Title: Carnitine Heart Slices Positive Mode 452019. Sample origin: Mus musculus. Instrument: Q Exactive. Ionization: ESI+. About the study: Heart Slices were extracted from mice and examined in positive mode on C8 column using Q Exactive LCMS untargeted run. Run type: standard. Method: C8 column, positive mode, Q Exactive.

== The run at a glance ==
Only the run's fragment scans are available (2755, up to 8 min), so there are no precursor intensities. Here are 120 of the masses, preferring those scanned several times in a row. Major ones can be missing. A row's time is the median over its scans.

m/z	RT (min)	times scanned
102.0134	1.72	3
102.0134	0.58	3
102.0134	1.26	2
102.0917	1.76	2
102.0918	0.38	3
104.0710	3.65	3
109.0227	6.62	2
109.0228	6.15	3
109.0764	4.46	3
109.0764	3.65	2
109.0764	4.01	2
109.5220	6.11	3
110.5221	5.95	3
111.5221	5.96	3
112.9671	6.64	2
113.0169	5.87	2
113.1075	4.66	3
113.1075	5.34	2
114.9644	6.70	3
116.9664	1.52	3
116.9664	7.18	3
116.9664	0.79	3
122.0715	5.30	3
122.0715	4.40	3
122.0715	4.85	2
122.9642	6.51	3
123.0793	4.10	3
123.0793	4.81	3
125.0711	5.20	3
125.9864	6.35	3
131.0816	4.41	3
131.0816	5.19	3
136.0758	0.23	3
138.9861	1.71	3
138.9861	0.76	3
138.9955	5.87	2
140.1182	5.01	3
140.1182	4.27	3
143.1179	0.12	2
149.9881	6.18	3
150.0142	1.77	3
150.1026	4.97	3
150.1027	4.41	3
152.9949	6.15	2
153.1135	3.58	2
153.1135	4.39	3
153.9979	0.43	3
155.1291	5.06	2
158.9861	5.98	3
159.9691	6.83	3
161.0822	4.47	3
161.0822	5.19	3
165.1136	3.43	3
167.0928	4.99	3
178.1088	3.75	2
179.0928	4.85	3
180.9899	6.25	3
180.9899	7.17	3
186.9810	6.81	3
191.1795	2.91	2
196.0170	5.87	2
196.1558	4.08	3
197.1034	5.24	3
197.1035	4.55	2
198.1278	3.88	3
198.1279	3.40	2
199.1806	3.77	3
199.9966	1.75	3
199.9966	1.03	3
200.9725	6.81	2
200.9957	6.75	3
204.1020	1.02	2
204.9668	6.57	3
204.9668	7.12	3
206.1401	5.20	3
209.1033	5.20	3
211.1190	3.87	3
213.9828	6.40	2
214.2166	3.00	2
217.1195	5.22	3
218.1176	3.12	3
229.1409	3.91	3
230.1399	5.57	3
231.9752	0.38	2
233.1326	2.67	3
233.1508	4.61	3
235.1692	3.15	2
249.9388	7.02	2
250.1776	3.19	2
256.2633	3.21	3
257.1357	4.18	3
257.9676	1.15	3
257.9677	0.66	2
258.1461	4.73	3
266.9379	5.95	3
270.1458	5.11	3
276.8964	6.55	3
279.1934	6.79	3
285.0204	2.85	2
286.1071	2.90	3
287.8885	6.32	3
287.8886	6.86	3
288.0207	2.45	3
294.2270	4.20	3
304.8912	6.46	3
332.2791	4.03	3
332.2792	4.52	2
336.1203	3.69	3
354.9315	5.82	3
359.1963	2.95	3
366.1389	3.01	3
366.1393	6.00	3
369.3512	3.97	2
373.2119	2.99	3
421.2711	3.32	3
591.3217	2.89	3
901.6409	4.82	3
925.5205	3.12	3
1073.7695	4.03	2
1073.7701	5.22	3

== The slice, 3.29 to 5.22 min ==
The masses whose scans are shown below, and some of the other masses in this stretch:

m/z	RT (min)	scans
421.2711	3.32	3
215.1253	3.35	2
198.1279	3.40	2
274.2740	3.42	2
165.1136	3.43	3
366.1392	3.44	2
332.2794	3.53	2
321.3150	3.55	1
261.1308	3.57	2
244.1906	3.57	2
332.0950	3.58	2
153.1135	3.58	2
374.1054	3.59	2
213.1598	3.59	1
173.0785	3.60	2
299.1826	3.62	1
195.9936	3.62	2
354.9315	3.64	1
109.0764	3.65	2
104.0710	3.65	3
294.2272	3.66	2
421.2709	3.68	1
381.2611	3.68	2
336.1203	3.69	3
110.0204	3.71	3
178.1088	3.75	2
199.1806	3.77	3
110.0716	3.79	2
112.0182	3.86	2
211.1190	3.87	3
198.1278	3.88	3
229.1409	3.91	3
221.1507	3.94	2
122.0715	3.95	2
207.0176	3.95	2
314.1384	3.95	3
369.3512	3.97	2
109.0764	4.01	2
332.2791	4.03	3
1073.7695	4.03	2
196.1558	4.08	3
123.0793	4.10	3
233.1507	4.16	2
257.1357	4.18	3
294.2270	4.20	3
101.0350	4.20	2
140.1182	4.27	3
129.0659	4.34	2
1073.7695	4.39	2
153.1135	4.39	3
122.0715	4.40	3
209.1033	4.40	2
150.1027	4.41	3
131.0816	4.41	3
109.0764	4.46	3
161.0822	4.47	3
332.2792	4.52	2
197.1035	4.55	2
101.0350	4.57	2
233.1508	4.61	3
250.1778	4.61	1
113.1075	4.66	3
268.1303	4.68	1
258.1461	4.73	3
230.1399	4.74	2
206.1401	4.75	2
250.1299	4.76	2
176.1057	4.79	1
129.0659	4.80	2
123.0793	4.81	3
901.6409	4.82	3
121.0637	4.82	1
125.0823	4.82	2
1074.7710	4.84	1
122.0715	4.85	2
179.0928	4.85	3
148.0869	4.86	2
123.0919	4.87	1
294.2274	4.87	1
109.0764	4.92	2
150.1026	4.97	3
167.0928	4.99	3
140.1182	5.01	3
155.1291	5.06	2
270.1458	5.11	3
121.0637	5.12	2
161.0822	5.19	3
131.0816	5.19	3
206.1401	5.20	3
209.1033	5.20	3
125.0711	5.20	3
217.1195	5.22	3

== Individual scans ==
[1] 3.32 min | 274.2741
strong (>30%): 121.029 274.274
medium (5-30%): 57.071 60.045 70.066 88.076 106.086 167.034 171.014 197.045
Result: Ion formula C16H36NO2+; adduct and structure open.

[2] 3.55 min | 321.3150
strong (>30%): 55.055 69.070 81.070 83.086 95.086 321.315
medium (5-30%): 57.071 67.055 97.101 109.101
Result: Ion C22H41O+, likely [M+H-H2O]+ of C22H42O2; structure open. Estimated probability 0.85. Likely class: Fatty Acyls.
Annotated peaks: m/z 55.055 C4H7+; m/z 57.071 C4H9+; m/z 67.055 C5H7+; m/z 69.070 C5H9+; m/z 81.070 C6H9+; m/z 83.086 C6H11+; m/z 95.086 C7H11+; m/z 97.101 C7H13+; m/z 109.101 C8H13+; m/z 321.315 C22H41O+ (precursor)

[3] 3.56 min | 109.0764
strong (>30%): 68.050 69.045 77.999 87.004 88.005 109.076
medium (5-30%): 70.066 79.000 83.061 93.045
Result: Ion formula C6H9N2+; adduct and structure open.

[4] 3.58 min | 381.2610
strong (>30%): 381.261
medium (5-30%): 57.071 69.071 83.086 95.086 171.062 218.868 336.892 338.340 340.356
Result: Small ions: 95.086 C7H11+, 83.086 C6H11+. Formula: undetermined. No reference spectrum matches.

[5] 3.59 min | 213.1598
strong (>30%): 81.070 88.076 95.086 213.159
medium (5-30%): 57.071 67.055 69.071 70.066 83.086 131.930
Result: Ion C11H21N2O2+, likely [M+H]+ of C11H20N2O2; structure open. Estimated probability 0.85.
Chance of each structure for C11H20N2O2 [M+H]+: N-cyclohexylmorpholine-4-carboxamide, O=C(NC1CCCCC1)N1CCOCC1, p=0.27; not listed, p=0.73
Annotated peaks: m/z 57.071 C4H9+ loss of C7H12N2O2; m/z 67.055 C5H7+ loss of C6H14N2O2; m/z 69.071 C5H9+ loss of C6H12N2O2; m/z 70.066 C4H8N+ loss of C7H13NO2; m/z 81.070 C6H9+ loss of C5H12N2O2; m/z 83.086 C6H11+ loss of C5H10N2O2; m/z 88.076 C4H10NO+ loss of C7H11NO; m/z 95.086 C7H11+ loss of C4H10N2O2; m/z 213.159 C11H21N2O2+ (precursor)

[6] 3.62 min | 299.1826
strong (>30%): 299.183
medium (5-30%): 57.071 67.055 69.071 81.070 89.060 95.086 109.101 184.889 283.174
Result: Small ions: 109.101 C8H13+, 95.086 C7H11+. Formula: undetermined. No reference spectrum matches.

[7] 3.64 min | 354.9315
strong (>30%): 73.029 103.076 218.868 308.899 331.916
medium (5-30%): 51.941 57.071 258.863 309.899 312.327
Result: Small ions: 103.076 C5H11O2+. Formula: undetermined. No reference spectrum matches.

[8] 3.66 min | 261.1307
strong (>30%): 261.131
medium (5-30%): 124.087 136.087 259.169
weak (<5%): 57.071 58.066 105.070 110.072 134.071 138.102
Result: Small ions: 136.087 C7H10N3+, 134.071 C7H8N3+, 124.087 C6H10N3+, 110.072 C5H8N3+, 105.070 C8H9+. Formula: undetermined. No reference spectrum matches.

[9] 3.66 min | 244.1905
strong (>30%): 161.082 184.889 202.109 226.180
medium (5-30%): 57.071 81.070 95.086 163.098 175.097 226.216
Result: Ion formula C13H26NO3+; adduct and structure open.

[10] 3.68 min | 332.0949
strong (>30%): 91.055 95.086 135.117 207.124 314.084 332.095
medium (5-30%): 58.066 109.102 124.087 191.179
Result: Ion formula probably C11H19NNaO9+. The call may need more than this one scan. Estimated probability 0.70.
Chance of each structure for C11H19NO9 [M+Na]+: N-acetylneuraminate, CC(=O)NC1C(O)CC(O)(C(=O)O)OC1C(O)C(O)CO, p=0.24; CC(O)C(O)C1OC(O)(C(=O)O)CC(O)C1NC(=O)CO, p=0.04; not listed, p=0.72
Annotated peaks: m/z 58.066 C3H8N+; m/z 91.055 C7H7+; m/z 95.086 C7H11+; m/z 109.102 C8H13+; m/z 207.124 C9H19O5+ loss of C2NNaO4; m/z 332.095 C11H19NNaO9+ (precursor)

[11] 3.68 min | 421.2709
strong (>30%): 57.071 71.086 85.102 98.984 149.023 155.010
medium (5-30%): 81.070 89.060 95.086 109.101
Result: Ion formula probably C21H42O6P+. Estimated probability 0.74.
Chance of each structure for C21H41O6P [M+H]+: CPA(18:0/0:0), CCCCCCCCCCCCCCCCCC(=O)OCC1COP(=O)(O)O1, p=0.41; not listed, p=0.59
Annotated peaks: m/z 57.071 C4H9+; m/z 71.086 C5H11+; m/z 81.070 C6H9+; m/z 85.102 C6H13+; m/z 95.086 C7H11+; m/z 98.984 H4O4P+; m/z 109.101 C8H13+; m/z 149.023 C8H5O3+; m/z 155.010 C3H8O5P+

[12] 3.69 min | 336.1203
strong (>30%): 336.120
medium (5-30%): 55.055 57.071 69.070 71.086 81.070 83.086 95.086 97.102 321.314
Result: [M+Na]+ of C18H19NO4, probably Coumarin 314, CCOC(=O)c1cc2cc3c4c(c2oc1=O)CCCN4CCC3. Another ion of the same compound would help confirm this. Estimated probability 0.72.
Annotated peaks: m/z 55.055 C4H7+; m/z 57.071 C4H9+; m/z 69.070 C5H9+; m/z 71.086 C5H11+; m/z 81.070 C6H9+; m/z 83.086 C6H11+; m/z 95.086 C7H11+; m/z 97.102 C7H13+; m/z 336.120 C18H19NNaO4+ (precursor)

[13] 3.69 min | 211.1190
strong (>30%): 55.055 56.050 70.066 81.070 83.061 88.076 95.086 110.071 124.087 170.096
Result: Ion formula probably C9H15N4O2+. The call may need more than this one scan. Estimated probability 0.83.
Annotated peaks: m/z 55.055 C4H7+ loss of C5H8N4O2; m/z 56.050 C3H6N+ loss of C6H9N3O2; m/z 70.066 C4H8N+ loss of C5H7N3O2; m/z 81.070 C6H9+ loss of C3H6N4O2; m/z 83.061 C4H7N2+ loss of C5H8N2O2; m/z 88.076 C4H10NO+ loss of C5H5N3O; m/z 95.086 C7H11+ loss of C2H4N4O2; m/z 110.071 C5H8N3+ loss of C4H7NO2; m/z 124.087 C6H10N3+ loss of C3H5NO2

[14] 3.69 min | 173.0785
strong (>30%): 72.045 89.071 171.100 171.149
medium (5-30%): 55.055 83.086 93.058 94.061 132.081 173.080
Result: Formula: undetermined. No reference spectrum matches.

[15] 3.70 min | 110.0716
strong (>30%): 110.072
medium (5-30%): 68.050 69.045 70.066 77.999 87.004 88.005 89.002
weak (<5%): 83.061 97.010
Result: Ion formula C5H8N3+; adduct and structure open.

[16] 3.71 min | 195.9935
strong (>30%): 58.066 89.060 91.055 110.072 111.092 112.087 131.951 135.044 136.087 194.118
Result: Reads as inorganic or metal-containing ion. A better scan would help confirm this. Estimated probability 0.78.

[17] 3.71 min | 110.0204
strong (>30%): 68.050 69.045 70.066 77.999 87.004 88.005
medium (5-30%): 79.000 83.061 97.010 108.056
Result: Reads as inorganic or metal-containing ion. A better scan would help confirm this. Estimated probability 0.89.

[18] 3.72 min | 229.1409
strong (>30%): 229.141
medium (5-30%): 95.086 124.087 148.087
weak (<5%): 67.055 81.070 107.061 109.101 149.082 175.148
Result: Ion C10H22NaO4+, likely [M+Na]+ of C10H22O4; structure open. Estimated probability 0.87. Likely class: Organooxygen compounds. Another ion of the same compound would help confirm this.
Annotated peaks: m/z 67.055 C5H7+; m/z 81.070 C6H9+; m/z 95.086 C7H11+; m/z 109.101 C8H13+; m/z 149.082 C6H13O4+ loss of C4H9Na; m/z 229.141 C10H22NaO4+ (precursor)

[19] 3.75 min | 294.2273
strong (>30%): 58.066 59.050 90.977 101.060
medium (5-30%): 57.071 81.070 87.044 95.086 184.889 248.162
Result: Ion formula probably C14H32NO5+. A better scan would help confirm this. Estimated probability 0.80.
Annotated peaks: m/z 57.071 C4H9+; m/z 59.050 C3H7O+; m/z 81.070 C6H9+; m/z 87.044 C4H7O2+; m/z 95.086 C7H11+; m/z 101.060 C5H9O2+

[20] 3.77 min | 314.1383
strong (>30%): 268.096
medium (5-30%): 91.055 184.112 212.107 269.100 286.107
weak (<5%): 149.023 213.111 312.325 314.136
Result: [M+H]+ of C18H19NO4, probably Coumarin 314, CCOC(=O)c1cc2cc3c4c(c2oc1=O)CCCN4CCC3. Estimated probability 0.88. Likely class: Coumarins and derivatives.
Chance of each structure for C18H19NO4 [M+H]+: Coumarin 314, CCOC(=O)c1cc2cc3c4c(c2oc1=O)CCCN4CCC3, p=0.88; not listed, p=0.12
Annotated peaks: m/z 91.055 C7H7+ benzyl/tropylium; m/z 184.112 C13H14N+ loss of C5H6O4; m/z 212.107 C14H14NO+ loss of C4H6O3; m/z 268.096 C16H14NO3+ loss of C2H6O; m/z 286.107 C16H16NO4+ loss of C2H4; m/z 314.136 C18H20NO4+ (precursor)

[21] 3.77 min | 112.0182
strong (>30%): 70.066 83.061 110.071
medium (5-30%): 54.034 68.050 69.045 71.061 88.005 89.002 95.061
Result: Formula: undetermined. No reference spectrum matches.

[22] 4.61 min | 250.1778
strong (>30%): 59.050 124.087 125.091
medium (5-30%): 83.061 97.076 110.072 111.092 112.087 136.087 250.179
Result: Formula: undetermined. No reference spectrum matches.

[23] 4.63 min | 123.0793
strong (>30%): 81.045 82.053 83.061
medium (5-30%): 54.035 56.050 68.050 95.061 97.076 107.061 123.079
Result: Small ions: 107.061 C6H7N2+, 95.061 C5H7N2+, 83.061 C4H7N2+, 81.045 C4H5N2+. Formula: undetermined. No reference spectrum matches.

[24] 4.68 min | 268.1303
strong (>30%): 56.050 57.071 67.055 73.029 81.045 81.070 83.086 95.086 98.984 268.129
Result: Small ions: 95.086 C7H11+, 83.086 C6H11+, 81.045 C4H5N2+, 73.029 C3H5O2+. Formula: undetermined. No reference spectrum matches.

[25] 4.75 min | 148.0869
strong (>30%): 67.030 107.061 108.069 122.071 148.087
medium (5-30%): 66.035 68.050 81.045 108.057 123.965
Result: Ion formula probably C8H10N3+. Estimated probability 0.61.
Annotated peaks: m/z 66.035 C4H4N+ loss of C4H6N2; m/z 67.030 C3H3N2+ loss of C5H7N; m/z 68.050 C4H6N+ loss of C4H4N2; m/z 81.045 C4H5N2+ loss of C4H5N; m/z 107.061 C6H7N2+ loss of C2H3N; m/z 108.057 C5H6N3+ loss of C3H4; m/z 108.069 C6H8N2+•; m/z 122.071 C6H8N3+ loss of C2H2; m/z 148.087 C8H10N3+ (precursor)

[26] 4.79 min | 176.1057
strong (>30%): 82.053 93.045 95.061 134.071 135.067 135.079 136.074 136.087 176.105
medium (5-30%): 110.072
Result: Small ions: 136.087 C7H10N3+, 135.067 C6H7N4+, 134.071 C7H8N3+, 110.072 C5H8N3+. Formula: undetermined. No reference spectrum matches.

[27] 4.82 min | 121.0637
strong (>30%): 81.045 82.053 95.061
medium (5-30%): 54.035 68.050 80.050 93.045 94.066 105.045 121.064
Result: Small ions: 105.045 C6H5N2+, 93.045 C5H5N2+, 81.045 C4H5N2+, 80.050 C5H6N+. Formula: undetermined. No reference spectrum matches.

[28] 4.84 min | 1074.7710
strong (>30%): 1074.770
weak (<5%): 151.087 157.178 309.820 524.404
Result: Reads as siloxane background ion. A better scan would help confirm this. Estimated probability 0.93.

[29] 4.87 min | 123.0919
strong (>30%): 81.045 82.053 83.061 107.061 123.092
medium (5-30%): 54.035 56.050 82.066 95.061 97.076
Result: Ion C7H11N2+, likely [M+H]+ of C7H10N2; structure open. Estimated probability 0.75.
Annotated peaks: m/z 54.035 C3H4N+ loss of C4H7N; m/z 56.050 C3H6N+ loss of C4H5N; m/z 81.045 C4H5N2+ loss of C3H6; m/z 82.066 C5H8N+ loss of C2H3N; m/z 83.061 C4H7N2+ loss of C3H4; m/z 95.061 C5H7N2+ loss of C2H4; m/z 97.076 C5H9N2+ loss of C2H2; m/z 107.061 C6H7N2+ loss of CH4; m/z 123.092 C7H11N2+ (precursor)

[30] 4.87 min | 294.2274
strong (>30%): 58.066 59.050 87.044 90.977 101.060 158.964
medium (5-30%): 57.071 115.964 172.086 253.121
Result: Ion formula probably C14H32NO5+. A better scan would help confirm this. Estimated probability 0.81.
Annotated peaks: m/z 57.071 C4H9+; m/z 59.050 C3H7O+; m/z 87.044 C4H7O2+; m/z 101.060 C5H9O2+

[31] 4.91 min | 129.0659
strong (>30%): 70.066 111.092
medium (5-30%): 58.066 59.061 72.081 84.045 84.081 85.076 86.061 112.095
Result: Ion formula probably C5H9N2O2+. Much of the strong signal is not assigned to this ion.

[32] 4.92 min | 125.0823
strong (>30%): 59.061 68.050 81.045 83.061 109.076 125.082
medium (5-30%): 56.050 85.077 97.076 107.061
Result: Ion formula probably C5H9N4+. Estimated probability 0.67.
Annotated peaks: m/z 56.050 C3H6N+ loss of C2H3N3; m/z 59.061 C2H7N2+ loss of C3H2N2; m/z 68.050 C4H6N+ loss of CH3N3; m/z 81.045 C4H5N2+ loss of CH4N2; m/z 83.061 C4H7N2+ loss of CH2N2; m/z 85.077 C4H9N2+ loss of CN2; m/z 125.082 C5H9N4+ (precursor)

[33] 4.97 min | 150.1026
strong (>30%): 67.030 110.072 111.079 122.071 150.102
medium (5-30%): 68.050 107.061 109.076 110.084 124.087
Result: Ion C8H12N3+, likely [M+H]+ of C8H11N3; structure open. Estimated probability 0.88.
Annotated peaks: m/z 67.030 C3H3N2+ loss of C5H9N; m/z 68.050 C4H6N+ loss of C4H6N2; m/z 107.061 C6H7N2+ loss of C2H5N; m/z 109.076 C6H9N2+ loss of C2H3N; m/z 110.072 C5H8N3+ loss of C3H4; m/z 122.071 C6H8N3+ loss of C2H4; m/z 124.087 C6H10N3+ loss of C2H2; m/z 150.102 C8H12N3+ (precursor)

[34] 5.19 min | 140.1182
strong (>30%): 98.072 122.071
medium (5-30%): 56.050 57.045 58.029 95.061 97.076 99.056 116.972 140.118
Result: Ion C7H14N3+, likely [M+H]+ of C7H13N3; structure open.

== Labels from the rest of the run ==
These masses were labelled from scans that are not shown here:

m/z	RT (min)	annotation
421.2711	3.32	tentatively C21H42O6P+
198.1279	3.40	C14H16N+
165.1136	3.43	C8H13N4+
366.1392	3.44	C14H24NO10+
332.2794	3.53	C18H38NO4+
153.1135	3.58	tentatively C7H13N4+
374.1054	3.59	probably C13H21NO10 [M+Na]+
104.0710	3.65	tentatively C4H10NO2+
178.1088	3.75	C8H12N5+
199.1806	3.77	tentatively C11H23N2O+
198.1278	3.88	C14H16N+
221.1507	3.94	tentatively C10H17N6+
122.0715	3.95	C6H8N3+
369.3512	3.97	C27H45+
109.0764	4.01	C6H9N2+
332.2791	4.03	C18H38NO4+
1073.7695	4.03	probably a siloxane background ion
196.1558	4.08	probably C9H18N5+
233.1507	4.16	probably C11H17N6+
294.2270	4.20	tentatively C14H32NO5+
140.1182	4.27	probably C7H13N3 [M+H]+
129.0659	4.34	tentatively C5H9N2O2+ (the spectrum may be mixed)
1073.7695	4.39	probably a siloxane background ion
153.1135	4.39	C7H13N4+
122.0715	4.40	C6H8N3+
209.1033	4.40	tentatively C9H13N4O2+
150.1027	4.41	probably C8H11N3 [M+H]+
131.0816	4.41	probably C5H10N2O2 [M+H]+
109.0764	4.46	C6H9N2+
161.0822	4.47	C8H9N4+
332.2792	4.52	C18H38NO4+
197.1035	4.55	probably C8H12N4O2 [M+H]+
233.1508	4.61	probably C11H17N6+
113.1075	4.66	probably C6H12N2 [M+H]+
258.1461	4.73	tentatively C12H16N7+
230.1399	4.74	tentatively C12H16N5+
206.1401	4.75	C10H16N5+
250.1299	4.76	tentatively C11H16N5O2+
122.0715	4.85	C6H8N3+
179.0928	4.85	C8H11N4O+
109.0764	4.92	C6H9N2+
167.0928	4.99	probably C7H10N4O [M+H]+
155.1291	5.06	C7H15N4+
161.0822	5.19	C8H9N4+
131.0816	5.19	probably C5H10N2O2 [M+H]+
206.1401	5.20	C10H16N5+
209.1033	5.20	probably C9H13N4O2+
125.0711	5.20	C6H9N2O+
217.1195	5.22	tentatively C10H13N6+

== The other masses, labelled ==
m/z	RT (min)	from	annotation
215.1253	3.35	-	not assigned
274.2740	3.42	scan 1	probably C16H36NO2+
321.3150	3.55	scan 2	probably C22H42O2 [M+H-H2O]+
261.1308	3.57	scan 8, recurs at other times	not assigned (perhaps background, or a peak's tail)
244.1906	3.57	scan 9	probably C13H26NO3+
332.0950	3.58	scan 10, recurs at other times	tentatively C11H19NNaO9+ (perhaps background, or a peak's tail)
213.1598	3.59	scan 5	probably C11H20N2O2 [M+H]+
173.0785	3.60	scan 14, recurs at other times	not assigned (perhaps background, or a peak's tail)
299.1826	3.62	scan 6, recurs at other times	not assigned (perhaps background, or a peak's tail)
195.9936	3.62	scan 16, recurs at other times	probably an inorganic or metal-containing ion (perhaps background, or a peak's tail)
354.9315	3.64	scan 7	not assigned
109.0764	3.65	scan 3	probably C6H9N2+
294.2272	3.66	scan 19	tentatively C14H32NO5+
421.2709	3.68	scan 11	tentatively C21H42O6P+
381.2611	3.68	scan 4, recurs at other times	not assigned (perhaps background, or a peak's tail)
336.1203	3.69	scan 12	likely Coumarin 314, C18H19NO4 [M+Na]+, usually a lab contaminant
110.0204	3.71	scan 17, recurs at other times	probably an inorganic or metal-containing ion (perhaps background, or a peak's tail)
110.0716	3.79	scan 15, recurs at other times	probably C5H8N3+ (perhaps background, or a peak's tail)
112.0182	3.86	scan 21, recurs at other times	not assigned (perhaps background, or a peak's tail)
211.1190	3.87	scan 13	tentatively C9H15N4O2+
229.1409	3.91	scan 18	probably C10H22O4 [M+Na]+
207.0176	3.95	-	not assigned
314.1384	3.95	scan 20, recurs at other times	likely Coumarin 314, C18H19NO4 [M+H]+, usually a lab contaminant (perhaps background, or a peak's tail)
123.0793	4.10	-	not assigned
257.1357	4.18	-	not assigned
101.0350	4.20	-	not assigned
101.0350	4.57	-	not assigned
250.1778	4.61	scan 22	not assigned
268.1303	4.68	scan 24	not assigned
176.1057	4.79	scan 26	not assigned
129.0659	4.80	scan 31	tentatively C5H9N2O2+ (the spectrum may be mixed)
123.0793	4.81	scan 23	not assigned
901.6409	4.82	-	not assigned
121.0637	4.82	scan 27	not assigned
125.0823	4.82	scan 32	tentatively C5H9N4+
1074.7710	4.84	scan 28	probably a siloxane background ion
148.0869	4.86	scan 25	tentatively C8H10N3+
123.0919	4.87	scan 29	probably C7H10N2 [M+H]+
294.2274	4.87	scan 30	tentatively C14H32NO5+
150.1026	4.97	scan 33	probably C8H11N3 [M+H]+
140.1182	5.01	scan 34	probably C7H13N3 [M+H]+
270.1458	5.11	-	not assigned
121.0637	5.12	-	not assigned